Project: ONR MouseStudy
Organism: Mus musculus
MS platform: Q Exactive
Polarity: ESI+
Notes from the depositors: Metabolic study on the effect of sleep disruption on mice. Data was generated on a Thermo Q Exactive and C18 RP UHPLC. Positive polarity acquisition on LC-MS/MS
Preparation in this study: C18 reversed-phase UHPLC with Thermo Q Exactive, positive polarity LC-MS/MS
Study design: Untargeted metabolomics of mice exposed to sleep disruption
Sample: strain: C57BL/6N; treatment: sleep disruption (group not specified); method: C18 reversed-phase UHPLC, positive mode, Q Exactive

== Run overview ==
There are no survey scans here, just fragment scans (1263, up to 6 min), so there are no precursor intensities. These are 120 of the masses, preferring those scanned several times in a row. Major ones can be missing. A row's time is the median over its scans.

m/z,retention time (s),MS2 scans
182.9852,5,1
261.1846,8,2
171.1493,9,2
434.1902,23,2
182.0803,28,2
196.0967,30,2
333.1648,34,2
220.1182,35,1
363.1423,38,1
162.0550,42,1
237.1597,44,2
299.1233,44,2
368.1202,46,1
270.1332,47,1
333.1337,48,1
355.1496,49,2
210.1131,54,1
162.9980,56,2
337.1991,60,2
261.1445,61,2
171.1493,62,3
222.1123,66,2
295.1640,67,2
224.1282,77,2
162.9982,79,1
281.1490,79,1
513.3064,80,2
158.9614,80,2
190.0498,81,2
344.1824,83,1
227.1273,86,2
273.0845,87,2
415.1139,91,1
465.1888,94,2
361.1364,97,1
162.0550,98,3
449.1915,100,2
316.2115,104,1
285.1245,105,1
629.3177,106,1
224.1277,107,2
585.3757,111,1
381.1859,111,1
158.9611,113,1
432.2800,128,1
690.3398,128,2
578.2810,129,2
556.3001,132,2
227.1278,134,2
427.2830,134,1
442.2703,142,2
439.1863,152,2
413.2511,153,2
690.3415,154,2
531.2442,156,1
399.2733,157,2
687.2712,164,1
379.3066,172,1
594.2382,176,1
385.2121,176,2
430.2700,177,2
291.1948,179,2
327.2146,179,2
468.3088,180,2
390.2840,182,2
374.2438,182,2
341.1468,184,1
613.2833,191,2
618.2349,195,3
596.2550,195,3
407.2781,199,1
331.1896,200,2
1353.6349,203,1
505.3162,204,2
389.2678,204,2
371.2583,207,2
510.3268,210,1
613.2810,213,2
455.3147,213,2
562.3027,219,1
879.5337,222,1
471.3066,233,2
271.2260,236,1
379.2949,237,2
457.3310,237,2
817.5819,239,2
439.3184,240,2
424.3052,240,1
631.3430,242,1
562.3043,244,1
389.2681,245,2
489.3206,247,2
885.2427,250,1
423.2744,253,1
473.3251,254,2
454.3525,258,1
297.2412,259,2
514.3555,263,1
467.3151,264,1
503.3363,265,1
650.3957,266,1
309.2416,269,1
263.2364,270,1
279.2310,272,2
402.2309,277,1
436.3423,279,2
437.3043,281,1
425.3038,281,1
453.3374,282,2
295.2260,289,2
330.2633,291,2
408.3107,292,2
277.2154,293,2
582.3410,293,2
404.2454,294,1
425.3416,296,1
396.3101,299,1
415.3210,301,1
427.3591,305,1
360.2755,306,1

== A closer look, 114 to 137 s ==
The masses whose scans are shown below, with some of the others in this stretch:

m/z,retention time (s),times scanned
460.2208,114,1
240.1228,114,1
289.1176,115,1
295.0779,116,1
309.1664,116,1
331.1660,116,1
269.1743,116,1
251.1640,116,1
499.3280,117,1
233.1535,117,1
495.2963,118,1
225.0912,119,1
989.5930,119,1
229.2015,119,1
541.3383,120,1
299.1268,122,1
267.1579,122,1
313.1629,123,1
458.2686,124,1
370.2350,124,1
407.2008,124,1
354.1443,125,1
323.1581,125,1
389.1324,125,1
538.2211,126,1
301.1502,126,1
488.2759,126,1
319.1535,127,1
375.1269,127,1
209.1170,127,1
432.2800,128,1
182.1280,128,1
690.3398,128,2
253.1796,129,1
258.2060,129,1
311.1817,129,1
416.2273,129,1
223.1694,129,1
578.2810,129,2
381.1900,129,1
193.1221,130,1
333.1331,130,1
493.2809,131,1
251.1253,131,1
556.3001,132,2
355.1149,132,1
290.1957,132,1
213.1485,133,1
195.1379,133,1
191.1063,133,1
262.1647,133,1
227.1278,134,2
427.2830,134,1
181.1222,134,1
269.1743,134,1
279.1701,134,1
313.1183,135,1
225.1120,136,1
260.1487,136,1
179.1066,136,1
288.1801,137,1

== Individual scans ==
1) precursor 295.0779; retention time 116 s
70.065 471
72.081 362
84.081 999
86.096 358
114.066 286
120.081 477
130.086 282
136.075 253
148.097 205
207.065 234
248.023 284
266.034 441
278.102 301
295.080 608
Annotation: Likely formula C10H18N2O4S2 ([M+H]+, ion C10H19N2O4S2+). This scan alone may not settle the call. (p = 0.75).
Chance of each structure for C10H18N2O4S2 [M+H]+:
- CCC(C)C1=NC(C(=O)NCCS(=O)(=O)O)CS1: 0.34
- other: 0.66
Fragment ions:
- 70.065 C4H8N+
- 72.081 C4H10N+
- 84.081 C5H10N+
- 86.096 C5H12N+
- 120.081 C8H10N+
- 130.086 C6H12NO2+
- 136.075 C8H10NO+
- 148.097 C6H14NO3+
- 295.080 C10H19N2O4S2+ (precursor)

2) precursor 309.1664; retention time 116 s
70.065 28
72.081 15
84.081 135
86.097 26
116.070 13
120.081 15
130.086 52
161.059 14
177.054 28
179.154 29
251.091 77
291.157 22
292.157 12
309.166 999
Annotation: Neutral losses: H2O to 291.157. Low-mass fragments fit 120.081 C8H10N+, 116.070 C5H10NO2+, 86.097 C5H12N+, 84.081 C5H10N+, 72.081 C4H10N+, 70.065 C4H8N+.

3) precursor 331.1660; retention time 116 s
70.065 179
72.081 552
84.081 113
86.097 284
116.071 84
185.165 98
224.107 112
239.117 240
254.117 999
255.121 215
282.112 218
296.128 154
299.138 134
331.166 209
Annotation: Likely formula C18H22N2O4 ([M+H]+, ion C18H23N2O4+). This scan alone may not settle the call. (p = 0.74).
Fragment ions:
- 70.065 C4H8N+
- 72.081 C4H10N+
- 84.081 C5H10N+
- 86.097 C5H12N+
- 116.071 C5H10NO2+
- 224.107 C15H14NO+
- 239.117 C15H15N2O+ loss of C3H8O3
- 254.117 C16H16NO2+ loss of C2H7NO2
- 282.112 C17H16NO3+
- 296.128 C18H18NO3+ loss of H2O + NH3
- 299.138 C17H19N2O3+ loss of CH4O
- 331.166 C18H23N2O4+ (precursor)

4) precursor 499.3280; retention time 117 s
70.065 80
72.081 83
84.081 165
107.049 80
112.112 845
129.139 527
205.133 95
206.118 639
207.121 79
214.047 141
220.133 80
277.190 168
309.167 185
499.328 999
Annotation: Tentatively O=C(CCc1ccccc1O)NCCCNCCCCNCCCNC(=O)CCc1ccccc1O or a related isomer (C28H42N4O4, [M+H]+). (p = 0.51). Likely class: Phenols.
Chance of each structure for C28H42N4O4 [M+H]+:
- O=C(CCc1ccccc1O)NCCCNCCCCNCCCNC(=O)CCc1ccccc1O: 0.17
- NCCCNCCCCN(CCCNC(=O)CCc1ccc(O)cc1)C(=O)CCc1ccc(O)cc1 (in silico): 0.07
- O=C(CCc1ccc(O)cc1)NCCCNCCCCNCCCNC(=O)CCc1ccc(O)cc1: 0.04
- other: 0.72
Fragment ions:
- 70.065 C4H8N+
- 72.081 C4H10N+
- 84.081 C5H10N+
- 107.049 C7H7O+
- 112.112 C7H14N+
- 129.139 C7H17N2+
- 205.133 C12H17N2O+
- 206.118 C12H16NO2+
- 214.047 C10H6N4O2+•
- 220.133 C13H18NO2+
- 277.190 C16H25N2O2+
- 309.167 C15H23N3O4+•
- 499.328 C28H43N4O4+ (precursor)

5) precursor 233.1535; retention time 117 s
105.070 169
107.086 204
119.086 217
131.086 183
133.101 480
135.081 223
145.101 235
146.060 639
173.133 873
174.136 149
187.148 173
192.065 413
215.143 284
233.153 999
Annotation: Neutral losses: H2O to 215.143, CH2O2 to 187.148, C2H4O2 to 173.133. Low-mass fragments fit 173.133 C13H17+, 145.101 C11H13+, 133.101 C10H13+, 131.086 C10H11+, 119.086 C9H11+, 107.086 C8H11+, 105.070 C8H9+.

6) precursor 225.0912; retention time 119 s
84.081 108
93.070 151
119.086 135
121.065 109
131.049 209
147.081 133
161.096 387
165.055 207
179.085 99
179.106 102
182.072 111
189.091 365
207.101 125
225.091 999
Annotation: Level 4: C15H13O2+.
Fragment ions:
- 93.070 C7H9+
- 121.065 C8H9O+
- 131.049 C9H7O+ loss of C6H6O
- 179.085 C14H11+ loss of CH2O2
- 182.072 C13H10O+•
- 225.091 C15H13O2+ (precursor)

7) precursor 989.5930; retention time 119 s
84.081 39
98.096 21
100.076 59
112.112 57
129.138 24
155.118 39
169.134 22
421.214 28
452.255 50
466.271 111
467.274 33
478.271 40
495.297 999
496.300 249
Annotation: Ion formula probably C56H77N8O8+. (p = 0.69).
Fragment ions:
- 100.076 C5H10NO+
- 112.112 C7H14N+

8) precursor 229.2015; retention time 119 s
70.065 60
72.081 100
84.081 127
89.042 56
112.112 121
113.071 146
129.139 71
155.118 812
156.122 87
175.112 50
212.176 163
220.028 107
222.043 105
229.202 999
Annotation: Likely formula C11H24N4O ([M+H]+, ion C11H25N4O+). (p = 0.87).
Chance of each structure for C11H24N4O [M+H]+:
- NCCCNCCCCN1CCCNC1=O (in silico): 0.15
- N-(3-aminopropyl)-N'-(3-isocyanatopropyl)butane-1,4-diamine, NCCCNCCCCNCCCN=C=O: 0.03
- other: 0.82
Fragment ions:
- 70.065 C4H8N+
- 72.081 C4H10N+
- 84.081 C5H10N+
- 112.112 C7H14N+
- 113.071 C5H9N2O+
- 129.139 C7H17N2+
- 155.118 C8H15N2O+ loss of C3H10N2
- 212.176 C11H22N3O+ loss of NH3
- 229.202 C11H25N4O+ (precursor)

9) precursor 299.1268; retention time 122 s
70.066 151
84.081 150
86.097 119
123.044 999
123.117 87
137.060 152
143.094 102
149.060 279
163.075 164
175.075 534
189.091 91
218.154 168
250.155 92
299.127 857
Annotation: Ranked ion formulas (unconfirmed): C13H20ClN4O2+ 0.16. Low-mass fragments fit 123.117 C9H15+, 86.097 C5H12N+, 84.081 C5H10N+, 70.066 C4H8N+.

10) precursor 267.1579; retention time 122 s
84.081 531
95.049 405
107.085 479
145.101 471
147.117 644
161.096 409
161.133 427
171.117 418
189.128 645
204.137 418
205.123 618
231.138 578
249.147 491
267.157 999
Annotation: Comes out with scan 8, and the two masses fit one molecule, C11H24N4O, as [M+H]+ there and [M+K]+ here. From this scan alone: Neutral losses: H2O to 249.147, 2 H2O to 231.138. Low-mass fragments fit 161.133 C12H17+, 147.117 C11H15+, 145.101 C11H13+, 107.085 C8H11+, 84.081 C5H10N+.

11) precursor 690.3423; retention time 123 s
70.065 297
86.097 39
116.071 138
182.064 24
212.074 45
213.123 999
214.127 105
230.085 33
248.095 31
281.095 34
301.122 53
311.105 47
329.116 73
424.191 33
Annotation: Likely formula C30H51N5O11S ([M+H]+, ion C30H52N5O11S+). (p = 0.89).
Chance of each structure for C30H51N5O11S [M+H]+:
- CSCCC(NCC(=O)C(O)C(O)C(O)CO)C(=O)NC(C)C(=O)NC(CC(C)C)C(=O)N1CCCC1C(=O)N1CCCC1C(=O)O (in silico): 0.20
- other: 0.80
Fragment ions:
- 70.065 C4H8N+
- 116.071 C5H10NO2+
- 212.074 C10H14NO2S+
- 213.123 C10H17N2O3+

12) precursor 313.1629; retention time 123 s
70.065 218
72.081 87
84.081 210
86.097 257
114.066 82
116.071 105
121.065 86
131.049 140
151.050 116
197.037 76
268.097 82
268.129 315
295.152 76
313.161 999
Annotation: Neutral losses: H2O to 295.152. Low-mass fragments fit 116.071 C5H10NO2+, 86.097 C5H12N+, 84.081 C5H10N+, 72.081 C4H10N+, 70.065 C4H8N+.

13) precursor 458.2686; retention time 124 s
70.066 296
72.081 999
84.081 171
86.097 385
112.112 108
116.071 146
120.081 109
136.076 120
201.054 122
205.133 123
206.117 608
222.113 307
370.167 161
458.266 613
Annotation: Ranked ion formulas (unconfirmed): C22H40N3O5S+ 0.57. Top candidate: [M+H]+ of C22H39N3O5S. If C22H40N3O5S+: peaks explained: 370.167 C18H28NO5S+, 222.113 C12H16NO3+, 206.117 C12H16NO2+, 205.133 C12H17N2O+, 136.076 C8H10NO+, 120.081 C8H10N+, 116.071 C5H10NO2+, 112.112 C7H14N+, 86.097 C5H12N+, 84.081 C5H10N+, 72.081 C4H10N+, 70.066 C4H8N+.

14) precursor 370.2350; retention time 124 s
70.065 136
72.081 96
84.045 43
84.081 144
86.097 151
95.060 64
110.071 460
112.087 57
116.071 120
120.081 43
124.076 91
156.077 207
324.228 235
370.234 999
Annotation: Ion formula probably C18H32N3O5+. This scan alone may not settle the call. (p = 0.76).
Fragment ions:
- 70.065 C4H8N+
- 72.081 C4H10N+
- 84.045 C4H6NO+
- 84.081 C5H10N+
- 86.097 C5H12N+
- 95.060 C5H7N2+
- 110.071 C5H8N3+
- 112.087 C5H10N3+
- 116.071 C5H10NO2+
- 120.081 C8H10N+
- 124.076 C7H10NO+
- 156.077 C6H10N3O2+
- 324.228 C17H30N3O3+ loss of CH2O2
- 370.234 C18H32N3O5+ (precursor)

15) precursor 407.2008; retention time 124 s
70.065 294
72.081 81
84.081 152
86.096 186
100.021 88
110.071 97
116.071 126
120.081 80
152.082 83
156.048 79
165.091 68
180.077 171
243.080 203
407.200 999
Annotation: Low-mass fragments fit 120.081 C8H10N+, 116.071 C5H10NO2+, 86.096 C5H12N+, 84.081 C5H10N+, 72.081 C4H10N+, 70.065 C4H8N+.

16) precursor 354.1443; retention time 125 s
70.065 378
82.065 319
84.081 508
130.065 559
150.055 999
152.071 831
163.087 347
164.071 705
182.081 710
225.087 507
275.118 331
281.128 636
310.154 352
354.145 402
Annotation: Tentatively Cc1ncc(CO)c(C2NC(C(=O)O)Cc3c2[nH]c2ccccc32)c1O (C19H19N3O4, [M+H]+). (p = 0.53).
Chance of each structure for C19H19N3O4 [M+H]+:
- Cc1ncc(CO)c(C2NC(C(=O)O)Cc3c2[nH]c2ccccc32)c1O: 0.53
- other: 0.47
Fragment ions:
- 70.065 C4H8N+
- 82.065 C5H8N+
- 84.081 C5H10N+
- 130.065 C9H8N+
- 150.055 C8H8NO2+
- 152.071 C8H10NO2+
- 163.087 C9H11N2O+
- 164.071 C9H10NO2+
- 182.081 C9H12NO3+
- 225.087 C10H13N2O4+
- 275.118 C18H15N2O+ loss of CH5NO3
- 281.128 C17H17N2O2+ loss of C2H3NO2
- 310.154 C18H20N3O2+ loss of CO2
- 354.145 C19H20N3O4+ (precursor)

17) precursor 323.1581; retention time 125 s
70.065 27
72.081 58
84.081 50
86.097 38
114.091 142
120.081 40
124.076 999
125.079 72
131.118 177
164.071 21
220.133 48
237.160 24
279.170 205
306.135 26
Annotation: Ion formula probably C16H23N2O5+. (p = 0.70).
Fragment ions:
- 72.081 C4H10N+
- 84.081 C5H10N+
- 114.091 C6H12NO+
- 120.081 C8H10N+
- 124.076 C7H10NO+
- 131.118 C6H15N2O+
- 220.133 C13H18NO2+
- 279.170 C15H23N2O3+ loss of CO2

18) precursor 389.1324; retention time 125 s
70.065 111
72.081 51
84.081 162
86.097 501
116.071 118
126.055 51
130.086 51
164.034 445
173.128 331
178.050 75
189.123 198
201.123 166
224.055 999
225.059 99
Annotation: Likely formula C19H20N2O7 ([M+H]+, ion C19H21N2O7+). (p = 0.81). Likely class: Carboxylic acids and derivatives. This scan alone may not settle the call.
Fragment ions:
- 70.065 C4H8N+
- 72.081 C4H10N+
- 84.081 C5H10N+
- 86.097 C5H12N+
- 116.071 C5H10NO2+
- 126.055 C6H8NO2+
- 130.086 C6H12NO2+
- 164.034 C8H6NO3+
- 178.050 C9H8NO3+
- 224.055 C10H10NO5+

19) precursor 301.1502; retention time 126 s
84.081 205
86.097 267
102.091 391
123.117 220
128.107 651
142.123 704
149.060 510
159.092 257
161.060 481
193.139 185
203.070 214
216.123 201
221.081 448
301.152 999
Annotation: Ion formula probably C15H22N2NaO3+. The call may need more than this one scan. (p = 0.52).
Fragment ions:
- 84.081 C5H10N+
- 86.097 C5H12N+
- 102.091 C5H12NO+
- 123.117 C9H15+
- 128.107 C7H14NO+
- 142.123 C8H16NO+
- 149.060 C9H9O2+
- 159.092 C10H11N2+
- 161.060 C10H9O2+
- 203.070 C12H11O3+
- 216.123 C11H17N2NaO+•
- 301.152 C15H22N2NaO3+ (precursor)

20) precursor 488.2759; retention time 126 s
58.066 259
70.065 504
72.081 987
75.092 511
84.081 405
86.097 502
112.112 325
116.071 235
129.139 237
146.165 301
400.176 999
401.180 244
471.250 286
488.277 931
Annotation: Likely formula C26H37N3O6 ([M+H]+, ion C26H38N3O6+). This scan alone may not settle the call. (p = 0.85).
Fragment ions:
- 58.066 C3H8N+
- 70.065 C4H8N+
- 72.081 C4H10N+
- 75.092 C3H11N2+
- 84.081 C5H10N+
- 86.097 C5H12N+
- 112.112 C7H14N+
- 116.071 C5H10NO2+
- 129.139 C7H17N2+
- 146.165 C7H20N3+
- 400.176 C22H26NO6+ loss of C4H12N2
- 471.250 C26H35N2O6+ loss of NH3
- 488.277 C26H38N3O6+ (precursor)

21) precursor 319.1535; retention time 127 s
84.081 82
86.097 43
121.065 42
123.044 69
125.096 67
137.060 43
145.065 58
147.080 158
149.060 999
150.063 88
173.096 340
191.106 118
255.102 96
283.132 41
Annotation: Ion formula probably C18H23O5+. (p = 0.70).
Fragment ions:
- 121.065 C8H9O+
- 123.044 C7H7O2+
- 125.096 C8H13O+
- 137.060 C8H9O2+
- 145.065 C10H9O+
- 147.080 C10H11O+
- 149.060 C9H9O2+
- 173.096 C12H13O+
- 191.106 C12H15O2+
- 255.102 C16H15O3+
- 283.132 C18H19O3+ loss of 2 H2O

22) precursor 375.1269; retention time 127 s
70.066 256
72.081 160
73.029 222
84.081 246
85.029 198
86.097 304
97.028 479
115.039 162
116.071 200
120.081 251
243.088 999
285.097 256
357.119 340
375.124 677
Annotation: Ranked ion formulas (unconfirmed): C15H20N4NaO6+ 0.19. Low-mass fragments fit 120.081 C8H10N+, 116.071 C5H10NO2+, 115.039 C5H7O3+, 86.097 C5H12N+, 85.029 C4H5O2+, 84.081 C5H10N+, 73.029 C3H5O2+, 72.081 C4H10N+, 70.066 C4H8N+.

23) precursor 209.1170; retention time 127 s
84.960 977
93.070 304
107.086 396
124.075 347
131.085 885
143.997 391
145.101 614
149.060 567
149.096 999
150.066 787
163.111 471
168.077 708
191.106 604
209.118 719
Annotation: Neutral losses: H2O to 191.106, CH2O2 to 163.111, C2H4O2 to 149.096, CH2O2 + H2O to 145.101. Low-mass fragments fit 145.101 C11H13+, 131.085 C10H11+, 107.086 C8H11+, 93.070 C7H9+.

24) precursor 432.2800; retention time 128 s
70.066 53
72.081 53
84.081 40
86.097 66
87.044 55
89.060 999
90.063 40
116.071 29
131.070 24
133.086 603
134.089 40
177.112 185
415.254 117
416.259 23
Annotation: Likely Nonaethylene glycol, OCCOCCOCCOCCOCCOCCOCCOCCOCCO (C18H38O10, [M+NH4]+). (p = 0.87). Likely class: Organooxygen compounds.
Chance of each structure for C18H38O10 [M+NH4]+:
- Nonaethylene glycol, OCCOCCOCCOCCOCCOCCOCCOCCOCCO: 0.87
- other: 0.13
Fragment ions:
- 87.044 C4H7O2+
- 89.060 C4H9O2+ (*CCOCCO)
- 133.086 C6H13O3+ (*CCOCCOCCO)
- 177.112 C8H17O4+ (*CCOCCOCCOCCO)
- 415.254 C18H39O10+ loss of NH3

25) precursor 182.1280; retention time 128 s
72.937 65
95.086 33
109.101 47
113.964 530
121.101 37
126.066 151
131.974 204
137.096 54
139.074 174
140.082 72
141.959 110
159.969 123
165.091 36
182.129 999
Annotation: Likely formula C9H15N3O ([M+H]+, ion C9H16N3O+).

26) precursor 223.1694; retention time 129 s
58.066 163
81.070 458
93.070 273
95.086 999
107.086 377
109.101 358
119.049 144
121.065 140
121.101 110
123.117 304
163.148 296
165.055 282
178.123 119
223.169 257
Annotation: Composition C14H23O2+; not identified further. (p = 0.99).
Fragment ions:
- 81.070 C6H9+
- 93.070 C7H9+
- 95.086 C7H11+
- 107.086 C8H11+
- 109.101 C8H13+
- 119.049 C8H7O+
- 121.065 C8H9O+
- 121.101 C9H13+
- 123.117 C9H15+
- 163.148 C12H19+ loss of C2H4O2
- 223.169 C14H23O2+ (precursor)

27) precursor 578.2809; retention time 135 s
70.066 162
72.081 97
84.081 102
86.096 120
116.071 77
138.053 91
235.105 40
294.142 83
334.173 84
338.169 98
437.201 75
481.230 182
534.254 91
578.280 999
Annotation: Likely formula C25H41N5O9 ([M+Na]+, ion C25H41N5NaO9+). (p = 0.90).
Fragment ions:
- 70.066 C4H8N+
- 72.081 C4H10N+
- 84.081 C5H10N+
- 86.096 C5H12N+
- 116.071 C5H10NO2+
- 138.053 C5H9NNaO2+
- 578.280 C25H41N5NaO9+ (precursor)

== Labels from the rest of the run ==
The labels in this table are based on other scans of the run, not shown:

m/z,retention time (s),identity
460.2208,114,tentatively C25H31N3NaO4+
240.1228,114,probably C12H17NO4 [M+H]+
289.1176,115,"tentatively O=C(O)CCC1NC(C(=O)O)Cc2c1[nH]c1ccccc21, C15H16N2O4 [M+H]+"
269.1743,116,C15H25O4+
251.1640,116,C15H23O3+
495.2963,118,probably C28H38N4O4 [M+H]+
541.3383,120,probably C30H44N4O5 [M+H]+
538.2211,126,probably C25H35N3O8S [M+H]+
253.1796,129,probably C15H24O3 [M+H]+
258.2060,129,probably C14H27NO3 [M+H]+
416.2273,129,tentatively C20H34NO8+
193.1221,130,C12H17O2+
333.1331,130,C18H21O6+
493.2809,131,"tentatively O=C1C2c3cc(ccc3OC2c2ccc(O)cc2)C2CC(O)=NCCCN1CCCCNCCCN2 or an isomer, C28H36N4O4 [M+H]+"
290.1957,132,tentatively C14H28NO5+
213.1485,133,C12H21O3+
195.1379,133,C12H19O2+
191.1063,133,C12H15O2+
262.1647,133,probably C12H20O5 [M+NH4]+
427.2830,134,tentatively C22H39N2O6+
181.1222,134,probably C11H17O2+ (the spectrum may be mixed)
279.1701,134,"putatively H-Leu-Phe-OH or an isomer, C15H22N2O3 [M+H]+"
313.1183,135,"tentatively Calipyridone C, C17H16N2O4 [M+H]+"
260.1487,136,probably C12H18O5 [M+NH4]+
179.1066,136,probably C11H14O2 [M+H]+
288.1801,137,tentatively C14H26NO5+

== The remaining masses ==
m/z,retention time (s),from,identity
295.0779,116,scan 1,probably C10H18N2O4S2 [M+H]+
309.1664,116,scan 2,not assigned
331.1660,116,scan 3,probably C18H22N2O4 [M+H]+
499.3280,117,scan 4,"tentatively O=C(CCc1ccccc1O)NCCCNCCCCNCCCNC(=O)CCc1ccccc1O or an isomer, C28H42N4O4 [M+H]+"
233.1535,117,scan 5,not assigned
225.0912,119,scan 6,C15H13O2+
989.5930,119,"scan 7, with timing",probably [2M+H]+ of the molecule that gives 495.2963 (C28H38N4O4)
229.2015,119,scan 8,probably C11H24N4O [M+H]+
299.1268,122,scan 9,not assigned
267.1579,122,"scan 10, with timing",probably [M+K]+ of the molecule that gives 229.2015 (C11H24N4O)
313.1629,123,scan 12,not assigned
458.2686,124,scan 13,not assigned
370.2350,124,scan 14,tentatively C18H32N3O5+
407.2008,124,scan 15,not assigned
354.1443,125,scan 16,"tentatively Cc1ncc(CO)c(C2NC(C(=O)O)Cc3c2[nH]c2ccccc32)c1O, C19H19N3O4 [M+H]+"
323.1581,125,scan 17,tentatively C16H23N2O5+
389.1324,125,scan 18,probably C19H20N2O7 [M+H]+
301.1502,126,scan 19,tentatively C15H22N2NaO3+
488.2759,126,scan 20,probably C26H37N3O6 [M+H]+
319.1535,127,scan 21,tentatively C18H23O5+
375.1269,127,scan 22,not assigned
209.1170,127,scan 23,not assigned
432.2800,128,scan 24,"likely Nonaethylene glycol, C18H38O10 [M+NH4]+, usually a lab contaminant"
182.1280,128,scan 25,probably C9H15N3O [M+H]+
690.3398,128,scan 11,probably C30H51N5O11S [M+H]+
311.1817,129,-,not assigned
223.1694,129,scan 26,C14H23O2+
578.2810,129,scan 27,probably C25H41N5O9 [M+Na]+
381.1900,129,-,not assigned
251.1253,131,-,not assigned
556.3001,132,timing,probably [M+H]+ of the molecule that gives 578.2810 (C25H41N5O9)
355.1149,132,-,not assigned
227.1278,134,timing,probably [M+H-H2O]+ of the molecule that gives 262.1647 (C12H20O5)
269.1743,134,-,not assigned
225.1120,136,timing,probably [M+H-H2O]+ of the molecule that gives 260.1487 (C12H18O5)

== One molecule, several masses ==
- At 118 s, 2 masses probably come from one molecule, C28H38N4O4: 495.2963 [M+H]+ and 989.5930 [2M+H]+.
- At 119 s, 2 masses probably come from one molecule, C11H24N4O: 229.2015 [M+H]+ and 267.1579 [M+K]+.
- At 129 s, 2 masses probably come from one molecule, C25H41N5O9: 578.2810 [M+Na]+ and 556.3001 [M+H]+.
- At 133 s, 2 masses probably come from one molecule, C12H20O5: 262.1647 [M+NH4]+ and 227.1278 [M+H-H2O]+.
- At 136 s, 2 masses probably come from one molecule, C12H18O5: 260.1487 [M+NH4]+ and 225.1120 [M+H-H2O]+.